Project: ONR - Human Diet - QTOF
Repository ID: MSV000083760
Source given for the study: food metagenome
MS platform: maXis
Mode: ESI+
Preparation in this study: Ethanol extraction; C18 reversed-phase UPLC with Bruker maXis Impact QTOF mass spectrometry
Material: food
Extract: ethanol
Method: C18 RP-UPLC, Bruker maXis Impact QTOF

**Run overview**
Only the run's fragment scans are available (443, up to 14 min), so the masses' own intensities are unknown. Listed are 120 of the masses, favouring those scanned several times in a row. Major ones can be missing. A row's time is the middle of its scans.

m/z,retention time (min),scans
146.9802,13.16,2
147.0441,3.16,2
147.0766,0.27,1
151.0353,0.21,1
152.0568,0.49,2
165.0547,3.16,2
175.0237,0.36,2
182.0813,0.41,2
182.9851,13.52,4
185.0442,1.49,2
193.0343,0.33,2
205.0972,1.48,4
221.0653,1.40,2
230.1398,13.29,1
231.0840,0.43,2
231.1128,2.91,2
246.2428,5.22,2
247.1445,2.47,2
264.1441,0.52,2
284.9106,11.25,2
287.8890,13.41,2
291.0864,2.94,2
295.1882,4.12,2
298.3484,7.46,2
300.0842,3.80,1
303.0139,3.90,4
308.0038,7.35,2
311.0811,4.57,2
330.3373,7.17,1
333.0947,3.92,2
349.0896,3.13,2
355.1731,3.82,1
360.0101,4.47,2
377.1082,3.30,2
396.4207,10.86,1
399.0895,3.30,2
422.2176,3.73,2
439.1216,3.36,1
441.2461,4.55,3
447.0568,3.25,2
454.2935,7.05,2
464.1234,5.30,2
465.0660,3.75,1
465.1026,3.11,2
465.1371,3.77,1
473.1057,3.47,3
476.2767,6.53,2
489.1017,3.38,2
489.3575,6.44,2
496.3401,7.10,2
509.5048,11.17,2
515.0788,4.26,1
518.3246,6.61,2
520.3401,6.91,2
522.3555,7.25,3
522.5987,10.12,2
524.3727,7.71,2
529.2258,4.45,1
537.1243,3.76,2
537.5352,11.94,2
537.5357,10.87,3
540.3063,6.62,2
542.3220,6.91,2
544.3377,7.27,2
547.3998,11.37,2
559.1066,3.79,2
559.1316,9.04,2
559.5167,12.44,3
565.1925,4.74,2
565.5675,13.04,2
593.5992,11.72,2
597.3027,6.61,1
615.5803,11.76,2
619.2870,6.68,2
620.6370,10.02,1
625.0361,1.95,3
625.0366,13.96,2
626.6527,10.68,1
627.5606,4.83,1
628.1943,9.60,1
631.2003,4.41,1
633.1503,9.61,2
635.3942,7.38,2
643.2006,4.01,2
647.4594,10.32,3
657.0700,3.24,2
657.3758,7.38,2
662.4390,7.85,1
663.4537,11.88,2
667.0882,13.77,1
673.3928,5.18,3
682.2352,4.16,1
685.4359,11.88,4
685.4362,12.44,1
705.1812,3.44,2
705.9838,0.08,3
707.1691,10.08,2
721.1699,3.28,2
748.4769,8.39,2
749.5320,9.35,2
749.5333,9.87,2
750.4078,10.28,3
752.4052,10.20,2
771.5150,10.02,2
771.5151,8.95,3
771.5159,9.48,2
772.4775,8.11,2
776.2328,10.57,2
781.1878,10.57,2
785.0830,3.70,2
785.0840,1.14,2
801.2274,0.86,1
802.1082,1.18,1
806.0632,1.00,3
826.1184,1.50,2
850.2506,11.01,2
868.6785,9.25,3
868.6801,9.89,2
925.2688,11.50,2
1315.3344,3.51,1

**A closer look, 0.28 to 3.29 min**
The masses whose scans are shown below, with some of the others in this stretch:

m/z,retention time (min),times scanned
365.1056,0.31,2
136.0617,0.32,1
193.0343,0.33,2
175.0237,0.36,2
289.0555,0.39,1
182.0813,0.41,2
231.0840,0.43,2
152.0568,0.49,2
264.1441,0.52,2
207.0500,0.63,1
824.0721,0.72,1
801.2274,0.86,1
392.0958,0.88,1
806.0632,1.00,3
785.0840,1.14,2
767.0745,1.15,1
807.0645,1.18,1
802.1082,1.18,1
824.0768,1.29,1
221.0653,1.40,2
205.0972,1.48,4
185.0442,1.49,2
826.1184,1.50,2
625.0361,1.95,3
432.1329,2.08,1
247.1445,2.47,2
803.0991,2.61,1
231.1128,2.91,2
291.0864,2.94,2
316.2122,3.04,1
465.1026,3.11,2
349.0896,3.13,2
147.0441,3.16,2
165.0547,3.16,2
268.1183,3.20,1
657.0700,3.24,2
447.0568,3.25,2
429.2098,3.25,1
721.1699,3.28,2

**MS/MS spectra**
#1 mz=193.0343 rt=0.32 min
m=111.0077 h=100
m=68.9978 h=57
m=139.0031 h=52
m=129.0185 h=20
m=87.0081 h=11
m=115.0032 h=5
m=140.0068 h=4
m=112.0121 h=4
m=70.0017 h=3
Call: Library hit: Citric acid; C6H8O7; [M+H]+; O=C(O)CC(O)(CC(=O)O)C(=O)O.
Annotated peaks: 129.0185: C5H5O4+ loss of CH2O2 + H2O; 115.0032: C4H3O4+ loss of C2H6O3; 111.0077: C5H3O3+; 87.0081: C3H3O3+; 68.9978: C3HO2+

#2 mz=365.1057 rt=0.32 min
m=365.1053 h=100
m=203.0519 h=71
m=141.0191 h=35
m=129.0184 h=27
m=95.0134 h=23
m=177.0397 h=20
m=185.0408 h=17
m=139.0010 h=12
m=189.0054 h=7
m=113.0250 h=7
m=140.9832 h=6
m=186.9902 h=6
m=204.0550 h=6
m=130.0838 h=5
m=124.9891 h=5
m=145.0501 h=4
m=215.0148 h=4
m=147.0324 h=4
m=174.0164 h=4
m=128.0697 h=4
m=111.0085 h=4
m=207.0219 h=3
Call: Composition C12H22NaO11+; not identified further.
Annotated peaks: 365.1053: precursor; 203.0519: C6H12NaO6+; 177.0397: C6H9O6+; 145.0501: C6H9O4+; 141.0191: C6H5O4+; 139.0010: C4H4NaO4+; 129.0184: C5H5O4+; 111.0085: C5H3O3+; 95.0134: C5H3O2+

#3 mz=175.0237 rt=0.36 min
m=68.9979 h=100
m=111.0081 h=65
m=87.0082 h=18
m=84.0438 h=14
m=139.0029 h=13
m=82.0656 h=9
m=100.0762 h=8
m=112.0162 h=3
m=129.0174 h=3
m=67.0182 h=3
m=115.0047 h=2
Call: Elutes with scan 1, and together they fit one molecule, C6H8O7, as [M+H]+ there and [M+H-H2O]+ here. The ion is then C6H7O6+.
Annotated peaks: 111.0081: C5H3O3+ loss of CH2O2 + H2O; 87.0082: C3H3O3+ loss of C3H4O3; 68.9979: C3HO2+

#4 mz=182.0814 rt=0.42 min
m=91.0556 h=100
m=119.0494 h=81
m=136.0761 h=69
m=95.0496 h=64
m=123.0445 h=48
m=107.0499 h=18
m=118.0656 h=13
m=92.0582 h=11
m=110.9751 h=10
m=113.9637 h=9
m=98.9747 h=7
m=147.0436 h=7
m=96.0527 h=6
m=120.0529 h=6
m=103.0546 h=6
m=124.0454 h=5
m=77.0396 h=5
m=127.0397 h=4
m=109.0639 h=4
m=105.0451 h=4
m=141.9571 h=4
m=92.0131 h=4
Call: C9H11NO3, seen as [M+H]+. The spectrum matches Tyrosine, NC(Cc1ccc(O)cc1)C(=O)O (MSI level 2).
Annotated peaks: 147.0436: C9H7O2+ loss of H2O + NH3; 136.0761: C8H10NO+ tyrosine immonium; 123.0445: C7H7O2+ loss of C2H5NO; 119.0494: C8H7O+ loss of CH5NO2; 118.0656: C8H8N+ loss of CH2O2 + H2O; 107.0499: C7H7O+ hydroxybenzyl; 103.0546: C8H7+ loss of CH5NO3; 95.0496: C6H7O+ (*c1ccc(O)cc1); 77.0396: C6H5+ phenyl

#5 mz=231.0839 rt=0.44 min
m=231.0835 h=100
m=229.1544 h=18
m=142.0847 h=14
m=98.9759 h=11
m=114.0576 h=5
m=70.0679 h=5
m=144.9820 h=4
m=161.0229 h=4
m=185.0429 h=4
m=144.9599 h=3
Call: Best ion formula, uncertain: C8H16NaO6+. May be an in-source fragment.

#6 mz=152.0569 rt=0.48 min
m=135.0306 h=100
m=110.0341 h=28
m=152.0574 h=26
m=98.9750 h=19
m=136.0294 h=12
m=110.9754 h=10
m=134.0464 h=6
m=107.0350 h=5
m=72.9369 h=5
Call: Composition C5H6N5O+; not identified further. Class: Imidazopyrimidines. This scan alone may not settle the call.
Annotated peaks: 152.0574: precursor; 135.0306: C5H3N4O+ loss of NH3; 134.0464: C5H4N5+ loss of H2O; 110.0341: C4H4N3O+ loss of CH2N2; 107.0350: C4H3N4+ loss of CH3NO

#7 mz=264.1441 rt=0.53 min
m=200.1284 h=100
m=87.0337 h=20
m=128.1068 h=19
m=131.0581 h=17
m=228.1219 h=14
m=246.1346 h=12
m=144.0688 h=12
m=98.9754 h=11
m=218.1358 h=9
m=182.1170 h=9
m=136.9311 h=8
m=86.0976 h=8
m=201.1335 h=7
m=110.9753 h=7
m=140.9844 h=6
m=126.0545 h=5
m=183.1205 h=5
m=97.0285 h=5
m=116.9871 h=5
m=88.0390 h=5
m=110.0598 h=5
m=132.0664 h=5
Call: C11H22NO6+; most likely C11H21NO6 as [M+H]+. No structure assigned. This scan alone may not settle the call.
Annotated peaks: 246.1346: C11H20NO5+ loss of H2O; 200.1284: C10H18NO3+ loss of CH2O2 + H2O; 182.1170: C10H16NO2+; 132.0664: C5H10NO3+; 128.1068: C7H14NO+; 126.0545: C6H8NO2+; 110.0598: C6H8NO+; 97.0285: C5H5O2+

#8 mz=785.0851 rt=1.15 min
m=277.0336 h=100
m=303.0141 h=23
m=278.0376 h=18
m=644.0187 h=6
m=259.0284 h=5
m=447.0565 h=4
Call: Composition C34H25O22+; not identified further.

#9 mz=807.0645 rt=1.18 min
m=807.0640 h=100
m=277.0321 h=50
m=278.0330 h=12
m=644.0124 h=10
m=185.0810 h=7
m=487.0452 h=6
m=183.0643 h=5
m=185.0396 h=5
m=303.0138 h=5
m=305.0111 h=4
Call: C34H24NaO22+; most likely C34H24O22 as [M+Na]+. No structure assigned.
Annotated peaks: 807.0640: precursor; 305.0111: C8H10NaO11+; 277.0321: C11H10NaO7+
Ranked candidates for C34H24O22 [M+Na]+: 0.28 Pedunculagin, O=C1OCC2OC(O)C3OC(=O)c4cc(O)c(O)c(O)c4-c4c(cc(O)c(O)c4O)C(=O)OC3C2OC(=O)c2cc(O)c(O)c(O)c2-c2c1cc(O)c(O)c2O; 0.03 O=C1OCC2OC(O)C3OC(=O)c4cc(O)c(O)c(O)c4-c4c(cc(O)c(O)c4O)C(=O)OC2C3OC(=O)c2cc(O)c(O)c(O)c2-c2c1cc(O)c(O)c2O; 0.69 none of these

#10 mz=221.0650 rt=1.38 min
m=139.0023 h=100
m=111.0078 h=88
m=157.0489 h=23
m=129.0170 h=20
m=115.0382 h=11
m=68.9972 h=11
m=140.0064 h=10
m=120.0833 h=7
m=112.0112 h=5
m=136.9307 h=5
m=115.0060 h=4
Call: Precursor loses CH2O2 + H2O to 157.0489. Candidate ion formulas, none certain: C8H13O7+, score 0.26. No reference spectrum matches.

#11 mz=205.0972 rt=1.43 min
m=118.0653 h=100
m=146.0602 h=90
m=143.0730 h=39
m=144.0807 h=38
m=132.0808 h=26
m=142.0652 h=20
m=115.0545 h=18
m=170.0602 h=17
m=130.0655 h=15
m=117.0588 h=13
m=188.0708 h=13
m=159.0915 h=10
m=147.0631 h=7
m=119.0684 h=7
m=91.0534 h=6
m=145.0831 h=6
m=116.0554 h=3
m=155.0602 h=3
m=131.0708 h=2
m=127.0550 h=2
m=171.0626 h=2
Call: [M+H]+, C11H12N2O2, C(c1c[nH]c2ccccc12)C(N)C(=O)O, Tryptophan [level 2].
Annotated peaks: 188.0708: C11H10NO2+ loss of NH3; 170.0602: C11H8NO+ loss of H2O + NH3; 159.0915: C10H11N2+ tryptophan immonium; 146.0602: C9H8NO+ loss of C2H5NO; 144.0807: C10H10N+ loss of CH3NO2; 143.0730: C10H9N+•; 142.0652: C10H8N+ loss of CH5NO2; 132.0808: C9H10N+ (*Cc1c[nH]c2ccccc12); 130.0655: C9H8N+ indolylmethyl (quinolinium); 127.0550: C10H7+ loss of CH6N2O2; 118.0653: C8H8N+ (*c1c[nH]c2ccccc12); 115.0545: C9H7+ loss of C2H6N2O2; 91.0534: C7H7+

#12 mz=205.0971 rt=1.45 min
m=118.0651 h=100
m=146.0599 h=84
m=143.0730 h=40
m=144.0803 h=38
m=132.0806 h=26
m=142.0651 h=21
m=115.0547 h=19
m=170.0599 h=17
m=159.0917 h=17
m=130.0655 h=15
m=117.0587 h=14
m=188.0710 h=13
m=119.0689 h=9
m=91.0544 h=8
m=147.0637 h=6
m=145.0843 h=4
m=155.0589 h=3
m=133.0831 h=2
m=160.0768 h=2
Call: [M+H]+ of Tryptophan (C11H12N2O2); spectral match. NC(Cc1c[nH]c2ccccc12)C(=O)O.
Annotated peaks: 188.0710: C11H10NO2+ loss of NH3; 170.0599: C11H8NO+ loss of H2O + NH3; 159.0917: C10H11N2+ tryptophan immonium; 146.0599: C9H8NO+ loss of C2H5NO; 144.0803: C10H10N+ loss of CH3NO2; 143.0730: C10H9N+•; 142.0651: C10H8N+ loss of CH5NO2; 132.0806: C9H10N+ (*Cc1c[nH]c2ccccc12); 130.0655: C9H8N+ indolylmethyl (quinolinium); 118.0651: C8H8N+ (*c1c[nH]c2ccccc12); 115.0547: C9H7+ loss of C2H6N2O2; 91.0544: C7H7+

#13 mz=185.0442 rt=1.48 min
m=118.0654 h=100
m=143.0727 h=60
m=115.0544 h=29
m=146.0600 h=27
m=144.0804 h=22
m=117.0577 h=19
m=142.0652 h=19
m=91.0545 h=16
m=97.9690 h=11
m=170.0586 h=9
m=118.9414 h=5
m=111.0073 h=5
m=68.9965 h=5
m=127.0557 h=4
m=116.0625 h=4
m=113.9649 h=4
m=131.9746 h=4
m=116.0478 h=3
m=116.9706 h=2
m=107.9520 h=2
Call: Fragments with one fitting formula: 118.0654 C8H8N+, 115.0544 C9H7+. No formula scored well. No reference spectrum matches.

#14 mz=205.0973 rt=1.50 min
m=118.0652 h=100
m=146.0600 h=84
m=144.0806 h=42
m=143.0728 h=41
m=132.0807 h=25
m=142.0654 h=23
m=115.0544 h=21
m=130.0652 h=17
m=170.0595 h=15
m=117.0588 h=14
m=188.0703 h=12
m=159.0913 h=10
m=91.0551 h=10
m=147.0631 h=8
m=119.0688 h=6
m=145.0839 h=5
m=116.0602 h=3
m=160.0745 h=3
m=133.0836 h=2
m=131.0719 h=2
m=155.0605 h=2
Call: C11H12N2O2, seen as [M+H]+. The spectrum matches Tryptophan, c1ccc2c(CC(N)C(=O)O)c[nH]c2c1 (MSI level 2).
Annotated peaks: 188.0703: C11H10NO2+ loss of NH3; 170.0595: C11H8NO+ loss of H2O + NH3; 159.0913: C10H11N2+ tryptophan immonium; 146.0600: C9H8NO+ loss of C2H5NO; 144.0806: C10H10N+ loss of CH3NO2; 143.0728: C10H9N+•; 142.0654: C10H8N+ loss of CH5NO2; 132.0807: C9H10N+ (*Cc1c[nH]c2ccccc12); 130.0652: C9H8N+ indolylmethyl (quinolinium); 118.0652: C8H8N+ (*c1c[nH]c2ccccc12); 115.0544: C9H7+ loss of C2H6N2O2; 91.0551: C7H7+

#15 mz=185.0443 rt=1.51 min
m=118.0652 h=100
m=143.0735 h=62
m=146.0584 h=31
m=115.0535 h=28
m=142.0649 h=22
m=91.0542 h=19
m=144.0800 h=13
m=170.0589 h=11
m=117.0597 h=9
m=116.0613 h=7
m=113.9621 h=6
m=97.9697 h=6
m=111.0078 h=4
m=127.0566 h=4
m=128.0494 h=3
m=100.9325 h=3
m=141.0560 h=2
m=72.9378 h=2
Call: Fragments with one fitting formula: 118.0652 C8H8N+. No formula scored well. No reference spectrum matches.

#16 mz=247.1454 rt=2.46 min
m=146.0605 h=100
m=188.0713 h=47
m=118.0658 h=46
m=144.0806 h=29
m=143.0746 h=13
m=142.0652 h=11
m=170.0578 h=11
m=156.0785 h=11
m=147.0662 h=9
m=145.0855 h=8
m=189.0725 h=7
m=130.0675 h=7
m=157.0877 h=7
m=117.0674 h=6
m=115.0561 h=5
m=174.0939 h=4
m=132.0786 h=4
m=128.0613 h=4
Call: Precursor loses C3H9N to 188.0713. Fragments with one fitting formula: 144.0806 C10H10N+, 142.0652 C10H8N+, 118.0658 C8H8N+. No formula scored well. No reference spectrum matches.

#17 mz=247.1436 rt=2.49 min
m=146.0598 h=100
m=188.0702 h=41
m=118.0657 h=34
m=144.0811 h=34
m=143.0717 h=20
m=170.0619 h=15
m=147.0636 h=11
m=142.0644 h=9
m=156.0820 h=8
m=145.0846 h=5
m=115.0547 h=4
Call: Composition C14H19N2O2+; not identified further.
Annotated peaks: 188.0702: C11H10NO2+ loss of C3H9N; 146.0598: C9H8NO+; 144.0811: C10H10N+; 142.0644: C10H8N+; 118.0657: C8H8N+

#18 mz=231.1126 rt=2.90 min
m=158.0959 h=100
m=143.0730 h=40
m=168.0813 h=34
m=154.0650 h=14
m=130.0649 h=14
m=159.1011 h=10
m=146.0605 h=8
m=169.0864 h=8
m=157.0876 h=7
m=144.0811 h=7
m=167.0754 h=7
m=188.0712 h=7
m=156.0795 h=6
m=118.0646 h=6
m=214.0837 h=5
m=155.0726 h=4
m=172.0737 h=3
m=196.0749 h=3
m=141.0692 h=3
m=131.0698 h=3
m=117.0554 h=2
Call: Neutral formula C13H14N2O2 ([M+H]+); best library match Tetrahydroharman-3-carboxylic acid, SMILES c12[nH]c3ccccc3c1CC(C(=O)O)NC2C.
Annotated peaks: 188.0712: C11H10NO2+ loss of C2H5N; 168.0813: C12H10N+ loss of CH5NO2; 158.0959: C11H12N+ loss of C2H3NO2; 154.0650: C11H8N+ loss of C2H7NO2; 146.0605: C9H8NO+ loss of C4H7NO; 144.0811: C10H10N+ loss of C3H5NO2; 143.0730: C10H9N+•; 130.0649: C9H8N+ indolylmethyl (quinolinium); 118.0646: C8H8N+

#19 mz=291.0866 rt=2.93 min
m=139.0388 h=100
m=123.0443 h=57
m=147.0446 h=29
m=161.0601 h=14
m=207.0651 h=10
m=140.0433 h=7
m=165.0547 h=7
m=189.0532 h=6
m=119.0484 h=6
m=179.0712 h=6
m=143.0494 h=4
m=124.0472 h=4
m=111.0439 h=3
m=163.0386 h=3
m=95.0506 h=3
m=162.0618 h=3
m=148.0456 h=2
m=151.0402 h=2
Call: [M+H]+ of epicatechin (C15H14O6); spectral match. Oc1cc(O)c2c(c1)OC(c1ccc(O)c(O)c1)C(O)C2 The spectrum does not separate it from 3`,4,4`,5,7-Pentahydroxyflavan (Oc1cc(O)c2c(c1)OC(c1ccc(O)c(O)c1)CC2O).
Annotated peaks: 207.0651: C11H11O4+ loss of C4H4O2; 179.0712: C10H11O3+; 165.0547: C9H9O3+; 163.0386: C9H7O3+; 161.0601: C10H9O2+; 147.0446: C9H7O2+; 143.0494: C10H7O+; 139.0388: C7H7O3+; 123.0443: C7H7O2+; 119.0484: C8H7O+; 111.0439: C6H7O2+

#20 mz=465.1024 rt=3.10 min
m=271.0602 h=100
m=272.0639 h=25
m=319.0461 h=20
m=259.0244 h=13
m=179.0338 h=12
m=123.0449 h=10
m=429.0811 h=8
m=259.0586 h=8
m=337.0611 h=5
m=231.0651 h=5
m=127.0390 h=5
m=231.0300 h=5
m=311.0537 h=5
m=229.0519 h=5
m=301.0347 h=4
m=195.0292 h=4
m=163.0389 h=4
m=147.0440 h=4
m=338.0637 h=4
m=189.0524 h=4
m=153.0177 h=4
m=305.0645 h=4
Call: Composition C21H21O12+; not identified further.
Annotated peaks: 429.0811: C21H17O10+ loss of 2 H2O; 319.0461: C15H11O8+; 301.0347: C15H9O7+; 271.0602: C15H11O5+; 259.0244: C13H7O6+; 231.0651: C13H11O4+; 231.0300: C12H7O5+; 195.0292: C9H7O5+; 179.0338: C9H7O4+; 163.0389: C9H7O3+; 127.0390: C6H7O3+; 123.0449: C7H7O2+

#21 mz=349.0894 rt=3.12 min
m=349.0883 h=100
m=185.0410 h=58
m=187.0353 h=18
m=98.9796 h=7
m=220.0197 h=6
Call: Best ion formula, uncertain: C15H18NaO8+. This scan alone may not settle the call.

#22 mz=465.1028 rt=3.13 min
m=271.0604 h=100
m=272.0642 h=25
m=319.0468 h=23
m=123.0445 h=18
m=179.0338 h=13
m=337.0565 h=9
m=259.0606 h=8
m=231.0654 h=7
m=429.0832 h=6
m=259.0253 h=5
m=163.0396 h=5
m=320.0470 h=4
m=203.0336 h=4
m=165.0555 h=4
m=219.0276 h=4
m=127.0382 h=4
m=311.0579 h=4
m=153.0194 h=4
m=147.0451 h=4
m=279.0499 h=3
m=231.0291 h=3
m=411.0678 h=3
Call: Composition C21H21O12+; not identified further.
Annotated peaks: 429.0832: C21H17O10+ loss of 2 H2O; 337.0565: C15H13O9+; 271.0604: C15H11O5+; 259.0606: C14H11O5+; 231.0654: C13H11O4+; 203.0336: C11H7O4+; 179.0338: C9H7O4+; 165.0555: C9H9O3+; 163.0396: C9H7O3+; 123.0445: C7H7O2+

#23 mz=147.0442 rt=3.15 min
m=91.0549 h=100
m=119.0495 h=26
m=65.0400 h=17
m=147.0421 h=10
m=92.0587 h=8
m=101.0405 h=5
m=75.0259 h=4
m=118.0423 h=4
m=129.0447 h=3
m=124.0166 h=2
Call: Composition C9H7O2+; not identified further.
Annotated peaks: 119.0495: C8H7O+ loss of CO; 91.0549: C7H7+ loss of C2O2

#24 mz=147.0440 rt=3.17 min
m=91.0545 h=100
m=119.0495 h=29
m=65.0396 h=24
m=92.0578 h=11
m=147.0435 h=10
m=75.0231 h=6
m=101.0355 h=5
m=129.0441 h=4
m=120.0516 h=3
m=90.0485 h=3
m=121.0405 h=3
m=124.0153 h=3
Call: Composition C9H7O2+; not identified further.
Annotated peaks: 147.0435: precursor; 119.0495: C8H7O+ loss of CO; 91.0545: C7H7+ loss of C2O2; 65.0396: C5H5+ loss of C4H2O2

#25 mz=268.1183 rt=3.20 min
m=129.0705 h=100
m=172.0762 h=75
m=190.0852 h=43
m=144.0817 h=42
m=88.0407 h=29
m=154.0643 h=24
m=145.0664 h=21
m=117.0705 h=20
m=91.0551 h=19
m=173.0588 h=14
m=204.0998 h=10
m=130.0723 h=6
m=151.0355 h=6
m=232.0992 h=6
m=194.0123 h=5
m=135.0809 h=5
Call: C13H18NO5+; most likely C13H17NO5 as [M+H]+. No structure assigned.
Annotated peaks: 172.0762: C11H10NO+; 144.0817: C10H10N+; 135.0809: C9H11O+; 129.0705: C10H9+; 117.0705: C9H9+; 91.0551: C7H7+

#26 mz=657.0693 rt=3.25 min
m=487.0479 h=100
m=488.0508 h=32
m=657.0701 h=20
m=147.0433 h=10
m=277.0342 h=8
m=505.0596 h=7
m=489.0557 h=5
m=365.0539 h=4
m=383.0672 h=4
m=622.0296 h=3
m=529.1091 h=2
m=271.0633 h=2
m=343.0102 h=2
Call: C27H22NaO18+; most likely C27H22O18 as [M+Na]+. No structure assigned.
Annotated peaks: 657.0701: precursor; 505.0596: C20H18NaO14+; 487.0479: C20H16NaO13+; 277.0342: C13H9O7+
Ranked candidates for C27H22O18 [M+Na]+: 0.11 Corilagin, O=C(OC1OC2COC(=O)c3cc(O)c(O)c(O)c3-c3c(cc(O)c(O)c3O)C(=O)OC(C2O)C1O)c1cc(O)c(O)c(O)c1; 0.08 O=C(OC(C(=O)CO)C1OC(=O)c2cc(O)c(O)c(O)c2-c2c(cc(O)c(O)c2O)C(=O)OCC1O)c1cc(O)c(O)c(O)c1; 0.06 sanguiin h4, O=C(OC1OC(CO)C(O)C2OC(=O)c3cc(O)c(O)c(O)c3-c3c(cc(O)c(O)c3O)C(=O)OC12)c1cc(O)c(O)c(O)c1; 0.04 Strictinin, O=C(OC1OC2COC(=O)c3cc(O)c(O)c(O)c3-c3c(cc(O)c(O)c3O)C(=O)OC2C(O)C1O)c1cc(O)c(O)c(O)c1; 0.04 Phyllanemblinin B, O=C(OC1OC(CO)C2OC(=O)c3cc(O)c(O)c(O)c3-c3c(cc(O)c(O)c3O)C(=O)OC1C2O)c1cc(O)c(O)c(O)c1; 0.67 none of these

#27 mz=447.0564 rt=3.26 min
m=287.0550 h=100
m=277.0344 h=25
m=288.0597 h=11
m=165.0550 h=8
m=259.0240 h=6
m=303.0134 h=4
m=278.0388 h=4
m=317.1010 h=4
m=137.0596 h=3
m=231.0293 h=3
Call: Best ion formula, uncertain: C20H15O12+. Class: Tannins.
Annotated peaks: 287.0550: C15H11O6+; 277.0344: C13H9O7+; 259.0240: C13H7O6+; 165.0550: C9H9O3+

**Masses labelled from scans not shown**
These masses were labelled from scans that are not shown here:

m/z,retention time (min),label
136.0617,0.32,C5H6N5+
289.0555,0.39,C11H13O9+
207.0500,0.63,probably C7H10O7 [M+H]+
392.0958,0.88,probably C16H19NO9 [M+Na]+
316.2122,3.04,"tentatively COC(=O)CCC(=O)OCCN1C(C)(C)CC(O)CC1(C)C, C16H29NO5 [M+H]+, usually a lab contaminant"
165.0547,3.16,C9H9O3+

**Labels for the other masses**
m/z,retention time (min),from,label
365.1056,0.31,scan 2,C12H22NaO11+
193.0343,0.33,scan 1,"putatively Citric acid, C6H8O7 [M+H]+"
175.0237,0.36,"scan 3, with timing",probably [M+H-H2O]+ of the molecule that gives 193.0343 (putatively Citric acid)
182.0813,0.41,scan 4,"putatively Tyrosine, C9H11NO3 [M+H]+"
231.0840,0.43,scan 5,tentatively C8H16NaO6+
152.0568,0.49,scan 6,probably C5H6N5O+
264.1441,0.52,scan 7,probably C11H21NO6 [M+H]+
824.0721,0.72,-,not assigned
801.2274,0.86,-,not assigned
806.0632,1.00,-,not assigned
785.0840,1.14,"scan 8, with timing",probably [M+H]+ of the molecule that gives 807.0645 (C34H24O22)
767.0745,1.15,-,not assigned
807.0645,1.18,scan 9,probably C34H24O22 [M+Na]+
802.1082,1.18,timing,probably [M+NH4]+ of the molecule that gives 807.0645 (C34H24O22)
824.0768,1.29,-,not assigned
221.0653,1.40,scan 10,not assigned
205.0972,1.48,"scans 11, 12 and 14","putatively Tryptophan, C11H12N2O2 [M+H]+"
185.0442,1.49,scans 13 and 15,not assigned
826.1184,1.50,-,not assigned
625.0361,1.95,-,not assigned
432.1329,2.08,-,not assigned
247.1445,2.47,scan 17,C14H19N2O2+
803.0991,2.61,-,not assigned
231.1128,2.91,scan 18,"putatively Tetrahydroharman-3-carboxylic acid, C13H14N2O2 [M+H]+"
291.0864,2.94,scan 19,"putatively epicatechin or an isomer, C15H14O6 [M+H]+"
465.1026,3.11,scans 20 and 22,C21H21O12+
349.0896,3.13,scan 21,tentatively C15H18NaO8+
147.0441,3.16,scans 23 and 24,C9H7O2+
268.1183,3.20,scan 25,probably C13H17NO5 [M+H]+
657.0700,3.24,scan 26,probably C27H22O18 [M+Na]+
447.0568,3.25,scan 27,tentatively C20H15O12+
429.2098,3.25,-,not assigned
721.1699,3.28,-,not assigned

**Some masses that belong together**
- At 0.33 min, 2 masses probably come from one molecule, putatively Citric acid (C6H8O7): 193.0343 [M+H]+ and 175.0237 [M+H-H2O]+.
- At 1.18 min, 3 masses probably come from one molecule, C34H24O22: 807.0645 [M+Na]+, 785.0840 [M+H]+ and 802.1082 [M+NH4]+.